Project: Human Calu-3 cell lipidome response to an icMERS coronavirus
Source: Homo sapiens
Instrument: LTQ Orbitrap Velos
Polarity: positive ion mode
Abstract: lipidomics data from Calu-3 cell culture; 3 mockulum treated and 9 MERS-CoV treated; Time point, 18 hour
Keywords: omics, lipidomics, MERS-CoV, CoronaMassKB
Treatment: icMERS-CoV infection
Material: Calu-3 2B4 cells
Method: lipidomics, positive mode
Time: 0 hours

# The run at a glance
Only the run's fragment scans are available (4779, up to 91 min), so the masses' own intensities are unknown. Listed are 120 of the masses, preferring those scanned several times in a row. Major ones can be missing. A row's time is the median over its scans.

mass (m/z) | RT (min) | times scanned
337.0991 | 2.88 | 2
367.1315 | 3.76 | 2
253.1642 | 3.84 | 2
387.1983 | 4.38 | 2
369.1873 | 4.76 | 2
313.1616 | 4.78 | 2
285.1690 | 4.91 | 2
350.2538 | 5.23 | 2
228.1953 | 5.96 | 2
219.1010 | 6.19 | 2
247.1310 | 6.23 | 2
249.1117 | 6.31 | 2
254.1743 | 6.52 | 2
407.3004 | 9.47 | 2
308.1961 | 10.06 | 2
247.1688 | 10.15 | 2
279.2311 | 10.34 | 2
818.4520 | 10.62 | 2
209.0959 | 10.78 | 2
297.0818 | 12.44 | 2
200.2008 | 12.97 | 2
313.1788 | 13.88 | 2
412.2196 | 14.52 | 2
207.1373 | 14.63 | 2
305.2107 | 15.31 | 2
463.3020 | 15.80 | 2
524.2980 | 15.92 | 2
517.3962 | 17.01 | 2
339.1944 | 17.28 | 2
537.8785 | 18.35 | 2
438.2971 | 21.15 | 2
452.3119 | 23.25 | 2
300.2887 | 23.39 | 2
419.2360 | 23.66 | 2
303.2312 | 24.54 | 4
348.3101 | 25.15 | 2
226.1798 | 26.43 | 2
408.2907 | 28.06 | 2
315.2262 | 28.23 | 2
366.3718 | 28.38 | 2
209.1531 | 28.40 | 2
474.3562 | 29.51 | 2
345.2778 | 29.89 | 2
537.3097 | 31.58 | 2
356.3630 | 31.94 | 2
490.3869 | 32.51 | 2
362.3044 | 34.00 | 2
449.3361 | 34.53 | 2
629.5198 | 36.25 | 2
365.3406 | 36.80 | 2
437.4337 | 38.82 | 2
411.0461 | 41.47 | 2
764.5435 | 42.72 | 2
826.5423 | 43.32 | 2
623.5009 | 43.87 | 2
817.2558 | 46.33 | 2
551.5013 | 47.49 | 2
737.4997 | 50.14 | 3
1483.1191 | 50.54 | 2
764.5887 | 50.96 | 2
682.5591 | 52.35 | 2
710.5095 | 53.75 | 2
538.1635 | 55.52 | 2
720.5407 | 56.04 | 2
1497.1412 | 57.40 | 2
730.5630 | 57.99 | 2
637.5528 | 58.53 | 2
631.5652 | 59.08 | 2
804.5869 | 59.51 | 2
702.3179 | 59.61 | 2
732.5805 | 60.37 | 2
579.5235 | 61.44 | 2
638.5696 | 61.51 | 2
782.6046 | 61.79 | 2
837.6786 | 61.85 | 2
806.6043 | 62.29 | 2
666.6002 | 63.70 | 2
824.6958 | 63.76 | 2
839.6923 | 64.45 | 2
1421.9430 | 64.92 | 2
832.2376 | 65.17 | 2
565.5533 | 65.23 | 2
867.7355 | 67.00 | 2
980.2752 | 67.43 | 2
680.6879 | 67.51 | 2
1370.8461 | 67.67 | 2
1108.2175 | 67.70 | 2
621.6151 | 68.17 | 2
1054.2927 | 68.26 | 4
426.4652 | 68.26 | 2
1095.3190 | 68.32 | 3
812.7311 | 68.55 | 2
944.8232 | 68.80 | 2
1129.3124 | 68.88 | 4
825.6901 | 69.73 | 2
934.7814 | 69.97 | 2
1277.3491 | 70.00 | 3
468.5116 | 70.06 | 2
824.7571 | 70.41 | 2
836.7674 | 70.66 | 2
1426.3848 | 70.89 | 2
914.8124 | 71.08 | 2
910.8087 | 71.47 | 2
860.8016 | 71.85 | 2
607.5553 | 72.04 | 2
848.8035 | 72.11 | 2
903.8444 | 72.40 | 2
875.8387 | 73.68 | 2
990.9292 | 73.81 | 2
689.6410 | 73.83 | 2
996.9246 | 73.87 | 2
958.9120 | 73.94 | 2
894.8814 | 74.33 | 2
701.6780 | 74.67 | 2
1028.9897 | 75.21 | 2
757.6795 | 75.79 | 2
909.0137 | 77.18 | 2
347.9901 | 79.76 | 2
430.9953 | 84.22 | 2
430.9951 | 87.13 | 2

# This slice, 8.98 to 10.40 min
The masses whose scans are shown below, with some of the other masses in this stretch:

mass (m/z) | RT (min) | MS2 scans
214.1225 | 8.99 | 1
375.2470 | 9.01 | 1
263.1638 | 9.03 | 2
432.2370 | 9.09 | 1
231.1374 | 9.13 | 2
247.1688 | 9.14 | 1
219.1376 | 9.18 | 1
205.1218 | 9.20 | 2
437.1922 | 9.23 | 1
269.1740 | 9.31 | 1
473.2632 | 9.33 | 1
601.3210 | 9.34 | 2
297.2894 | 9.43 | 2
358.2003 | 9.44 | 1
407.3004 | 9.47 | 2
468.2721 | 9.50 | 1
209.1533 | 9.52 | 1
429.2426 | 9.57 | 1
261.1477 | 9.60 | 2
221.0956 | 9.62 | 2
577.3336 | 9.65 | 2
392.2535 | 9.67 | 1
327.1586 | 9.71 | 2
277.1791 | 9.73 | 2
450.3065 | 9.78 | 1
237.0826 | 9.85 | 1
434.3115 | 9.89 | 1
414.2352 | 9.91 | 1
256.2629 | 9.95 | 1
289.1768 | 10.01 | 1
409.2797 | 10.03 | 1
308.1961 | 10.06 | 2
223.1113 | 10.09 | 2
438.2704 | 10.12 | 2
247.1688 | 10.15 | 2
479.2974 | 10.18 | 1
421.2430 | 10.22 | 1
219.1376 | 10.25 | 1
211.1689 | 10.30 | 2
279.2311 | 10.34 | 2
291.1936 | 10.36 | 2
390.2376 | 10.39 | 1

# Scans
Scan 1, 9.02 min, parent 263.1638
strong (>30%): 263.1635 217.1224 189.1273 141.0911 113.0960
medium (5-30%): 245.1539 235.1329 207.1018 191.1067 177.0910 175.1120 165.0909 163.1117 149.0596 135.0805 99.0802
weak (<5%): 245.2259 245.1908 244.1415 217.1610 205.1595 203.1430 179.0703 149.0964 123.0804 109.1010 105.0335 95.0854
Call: Fragments: 217.1224 C14H17O2+, 141.0911 C8H13O2+. Likely formula C16H22O3 ([M+H]+, ion C16H23O3+). Confidence 0.94.

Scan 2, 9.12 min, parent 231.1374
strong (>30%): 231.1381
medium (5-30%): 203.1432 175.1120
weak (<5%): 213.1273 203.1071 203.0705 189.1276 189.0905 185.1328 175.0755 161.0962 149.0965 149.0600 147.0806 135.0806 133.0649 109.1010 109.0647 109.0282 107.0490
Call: Assigned ions: 203.1432 C14H19O+, 203.1071 C13H15O2+, 189.1276 C13H17O+, 175.1120 C12H15O+, 161.0962 C11H13O+, 135.0806 C9H11O+. The ion is C15H19O2+. Confidence 1.00.

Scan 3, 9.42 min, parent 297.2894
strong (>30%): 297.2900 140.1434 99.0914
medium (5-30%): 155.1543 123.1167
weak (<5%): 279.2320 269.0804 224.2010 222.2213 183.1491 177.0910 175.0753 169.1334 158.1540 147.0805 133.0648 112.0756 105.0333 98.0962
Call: Fragment formulas: 140.1434 C9H18N+, 123.1167 C9H15+, 99.0914 C5H11N2+. Likely formula C18H36N2O ([M+H]+, ion C18H37N2O+). Confidence 0.86.
Structure candidates for C18H36N2O [M+H]+, most likely first:
16% N-(2,2,6,6-tetramethylpiperidin-4-yl)nonanamide, CCCCCCCCC(=O)NC1CC(C)(C)NC(C)(C)C1
14% CC1(C)CC(OC2CC(C)(C)NC(C)(C)C2)CC(C)(C)N1
10% CC1(C)CCCC(C)(C)N1N1C(C)(C)CC(O)CC1(C)C
60% other

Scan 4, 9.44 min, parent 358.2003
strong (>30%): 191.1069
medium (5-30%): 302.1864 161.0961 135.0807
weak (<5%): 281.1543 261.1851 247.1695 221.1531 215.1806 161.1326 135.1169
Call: Assigned product ions: 247.1695 C16H23O2+, 191.1069 C12H15O2+, 161.0961 C11H13O+, 135.0807 C9H11O+. The ion is C21H28NO4+. Confidence 1.00. Class: Benzene and substituted derivatives.

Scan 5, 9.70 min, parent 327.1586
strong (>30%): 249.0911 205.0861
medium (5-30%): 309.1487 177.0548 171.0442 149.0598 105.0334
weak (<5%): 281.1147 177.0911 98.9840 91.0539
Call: Assigned ions: 309.1487 C20H21O3+, 249.0911 C17H13O2+, 205.0861 C12H13O3+, 105.0334 C7H5O+. The ion is C20H23O4+. Confidence 1.00.

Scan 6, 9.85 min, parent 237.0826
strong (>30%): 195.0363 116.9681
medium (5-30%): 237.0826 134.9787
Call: Likely inorganic or metal-containing ion. Confidence 0.93.

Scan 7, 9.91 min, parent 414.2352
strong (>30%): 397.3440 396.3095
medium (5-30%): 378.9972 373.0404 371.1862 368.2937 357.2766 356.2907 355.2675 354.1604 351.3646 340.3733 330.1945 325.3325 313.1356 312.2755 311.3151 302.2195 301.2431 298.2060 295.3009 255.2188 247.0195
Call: The ion is C21H33N3NaO4+. Another ion of the same compound would help confirm this.

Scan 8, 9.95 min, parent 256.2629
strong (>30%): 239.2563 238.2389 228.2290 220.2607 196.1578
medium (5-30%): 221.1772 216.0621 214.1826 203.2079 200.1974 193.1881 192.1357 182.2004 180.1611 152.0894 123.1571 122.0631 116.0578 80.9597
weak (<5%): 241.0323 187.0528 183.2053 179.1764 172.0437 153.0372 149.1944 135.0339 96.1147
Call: Tentative composition C16H34NO+. A better scan would help confirm this. Much of the strong signal is not assigned to this ion.

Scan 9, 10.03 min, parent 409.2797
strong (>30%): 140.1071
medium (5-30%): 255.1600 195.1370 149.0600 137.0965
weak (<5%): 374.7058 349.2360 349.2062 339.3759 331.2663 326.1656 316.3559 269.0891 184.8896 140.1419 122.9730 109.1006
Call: Tentative composition C21H37N4O4+. Another ion of the same compound would help confirm this. Confidence 0.80.

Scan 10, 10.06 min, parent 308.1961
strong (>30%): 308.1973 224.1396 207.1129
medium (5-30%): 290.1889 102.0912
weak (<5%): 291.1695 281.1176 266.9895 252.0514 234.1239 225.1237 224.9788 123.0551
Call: Peaks explained: 224.1396 C11H18N3O2+, 207.1129 C11H15N2O2+, 102.0912 C5H12NO+. The ion is C16H26N3O3+. Confidence 1.00.

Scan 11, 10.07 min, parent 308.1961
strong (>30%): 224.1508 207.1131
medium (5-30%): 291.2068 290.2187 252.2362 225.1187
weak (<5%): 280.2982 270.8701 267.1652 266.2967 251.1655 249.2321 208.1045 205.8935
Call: Tentative composition C16H26N3O3+. A better scan would help confirm this.

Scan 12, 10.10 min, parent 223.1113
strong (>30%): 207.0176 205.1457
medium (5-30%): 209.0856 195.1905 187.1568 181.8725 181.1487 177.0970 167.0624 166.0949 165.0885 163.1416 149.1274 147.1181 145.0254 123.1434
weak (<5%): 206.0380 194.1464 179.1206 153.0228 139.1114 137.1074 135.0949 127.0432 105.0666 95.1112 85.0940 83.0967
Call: The ion is C16H15O+. A better scan would help confirm this. Much of the strong signal is not assigned to this ion.

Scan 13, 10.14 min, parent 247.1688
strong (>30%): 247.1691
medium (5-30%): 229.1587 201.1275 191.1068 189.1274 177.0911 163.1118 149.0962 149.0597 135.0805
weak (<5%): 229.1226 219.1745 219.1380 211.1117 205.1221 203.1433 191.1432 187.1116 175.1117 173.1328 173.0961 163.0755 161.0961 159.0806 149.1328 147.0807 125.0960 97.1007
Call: Fragments: 229.1587 C16H21O+, 191.1068 C12H15O2+. The ion is C16H23O2+. Confidence 1.00.

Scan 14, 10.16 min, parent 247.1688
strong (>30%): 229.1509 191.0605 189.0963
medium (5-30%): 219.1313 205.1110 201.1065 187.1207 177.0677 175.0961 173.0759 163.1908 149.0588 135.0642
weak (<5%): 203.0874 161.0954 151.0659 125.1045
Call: The ion is C16H23O2+. A better scan would help confirm this. Much of the strong signal is not assigned to this ion.

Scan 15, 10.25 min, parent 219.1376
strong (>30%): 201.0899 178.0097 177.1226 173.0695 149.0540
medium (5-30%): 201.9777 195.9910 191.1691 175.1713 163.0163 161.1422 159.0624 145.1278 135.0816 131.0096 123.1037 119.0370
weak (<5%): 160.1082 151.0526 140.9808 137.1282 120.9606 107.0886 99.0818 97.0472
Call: The ion is C14H19O2+. A better scan would help confirm this. Much of the strong signal is not assigned to this ion.

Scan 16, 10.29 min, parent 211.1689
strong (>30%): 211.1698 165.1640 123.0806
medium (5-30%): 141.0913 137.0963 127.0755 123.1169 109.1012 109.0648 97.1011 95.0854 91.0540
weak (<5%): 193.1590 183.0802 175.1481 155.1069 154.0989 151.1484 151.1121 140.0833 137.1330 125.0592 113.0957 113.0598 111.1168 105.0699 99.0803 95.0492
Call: Assigned product ions: 165.1640 C12H21+, 123.0806 C8H11O+, 109.1012 C8H13+, 95.0854 C7H11+. Likely formula C13H22O2 ([M+H]+, ion C13H23O2+). Confidence 0.97.
Structure candidates for C13H22O2 [M+H]+, most likely first:
18% 2-heptyl-3,4-dimethyl-2H-furan-5-one, CCCCCCCC1OC(=O)C(C)=C1C
7% 5-methyl-3-(5-methylheptyl)furan-2(5H)-one, CCC(C)CCCCC1=CC(C)OC1=O
75% other

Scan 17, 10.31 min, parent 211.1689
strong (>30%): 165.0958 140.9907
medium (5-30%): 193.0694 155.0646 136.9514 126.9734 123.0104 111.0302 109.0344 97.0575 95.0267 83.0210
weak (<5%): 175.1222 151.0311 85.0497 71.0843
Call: The ion is C13H23O2+. A better scan would help confirm this. Much of the strong signal is not assigned to this ion.

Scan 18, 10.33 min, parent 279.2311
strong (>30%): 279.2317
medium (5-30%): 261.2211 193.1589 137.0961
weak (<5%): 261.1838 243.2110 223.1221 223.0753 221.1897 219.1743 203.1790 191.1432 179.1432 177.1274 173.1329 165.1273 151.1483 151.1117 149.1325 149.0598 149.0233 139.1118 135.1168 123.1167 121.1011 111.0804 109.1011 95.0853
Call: Assigned ions: 261.2211 C18H29O+, 193.1589 C13H21O+, 139.1118 C9H15O+, 137.0961 C9H13O+. The ion is C18H31O2+. Confidence 1.00.

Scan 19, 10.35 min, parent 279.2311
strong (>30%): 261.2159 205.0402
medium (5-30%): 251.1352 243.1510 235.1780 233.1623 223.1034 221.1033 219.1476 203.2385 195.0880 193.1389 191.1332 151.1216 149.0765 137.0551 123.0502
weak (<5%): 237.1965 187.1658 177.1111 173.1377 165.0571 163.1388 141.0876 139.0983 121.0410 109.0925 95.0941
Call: The ion is C18H31O2+. A better scan would help confirm this. Much of the strong signal is not assigned to this ion.

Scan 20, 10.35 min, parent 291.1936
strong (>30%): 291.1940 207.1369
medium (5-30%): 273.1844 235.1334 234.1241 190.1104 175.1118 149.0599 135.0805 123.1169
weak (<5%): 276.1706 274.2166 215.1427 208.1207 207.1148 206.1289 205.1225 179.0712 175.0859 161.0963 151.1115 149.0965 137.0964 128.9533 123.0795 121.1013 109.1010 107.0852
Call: By mass alone: 137.0964 C9H13O+, 135.0805 C9H11O+, 123.1169 C9H15+, 121.1013 C9H13+, 109.1010 C8H13+.

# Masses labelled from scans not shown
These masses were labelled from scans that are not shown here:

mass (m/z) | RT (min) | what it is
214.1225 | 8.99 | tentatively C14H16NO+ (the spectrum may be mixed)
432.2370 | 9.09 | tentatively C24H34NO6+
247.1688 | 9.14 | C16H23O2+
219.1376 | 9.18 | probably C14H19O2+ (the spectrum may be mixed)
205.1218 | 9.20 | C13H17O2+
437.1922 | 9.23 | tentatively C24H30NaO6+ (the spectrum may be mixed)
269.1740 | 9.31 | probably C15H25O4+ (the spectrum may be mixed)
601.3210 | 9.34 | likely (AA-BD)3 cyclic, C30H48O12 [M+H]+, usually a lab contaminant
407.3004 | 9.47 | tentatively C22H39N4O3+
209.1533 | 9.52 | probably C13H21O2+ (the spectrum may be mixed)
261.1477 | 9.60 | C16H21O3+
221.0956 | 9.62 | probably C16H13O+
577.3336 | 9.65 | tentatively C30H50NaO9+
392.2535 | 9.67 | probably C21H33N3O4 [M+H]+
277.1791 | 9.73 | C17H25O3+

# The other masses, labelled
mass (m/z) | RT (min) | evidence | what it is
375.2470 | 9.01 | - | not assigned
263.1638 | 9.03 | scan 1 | probably C16H22O3 [M+H]+
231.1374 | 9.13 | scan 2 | C15H19O2+
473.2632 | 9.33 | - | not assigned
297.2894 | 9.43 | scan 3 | probably C18H36N2O [M+H]+
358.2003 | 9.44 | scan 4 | C21H28NO4+
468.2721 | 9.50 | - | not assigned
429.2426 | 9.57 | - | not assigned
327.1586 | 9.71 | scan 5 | C20H23O4+
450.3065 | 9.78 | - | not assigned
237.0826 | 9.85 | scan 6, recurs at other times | probably an inorganic or metal-containing ion (perhaps background, or a peak's tail)
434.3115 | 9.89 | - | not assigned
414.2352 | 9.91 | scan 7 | probably C21H33N3NaO4+
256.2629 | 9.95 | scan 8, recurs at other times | tentatively C16H34NO+ (the spectrum may be mixed) (perhaps background, or a peak's tail)
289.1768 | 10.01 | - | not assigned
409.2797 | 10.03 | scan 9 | tentatively C21H37N4O4+
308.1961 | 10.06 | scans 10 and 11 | C16H26N3O3+
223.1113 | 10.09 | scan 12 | probably C16H15O+ (the spectrum may be mixed)
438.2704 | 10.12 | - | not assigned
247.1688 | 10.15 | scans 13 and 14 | C16H23O2+
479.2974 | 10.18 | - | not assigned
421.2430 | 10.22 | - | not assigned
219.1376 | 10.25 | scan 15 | probably C14H19O2+ (the spectrum may be mixed)
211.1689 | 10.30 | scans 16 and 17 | probably C13H22O2 [M+H]+
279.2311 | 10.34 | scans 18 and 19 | C18H31O2+
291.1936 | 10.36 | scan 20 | not assigned
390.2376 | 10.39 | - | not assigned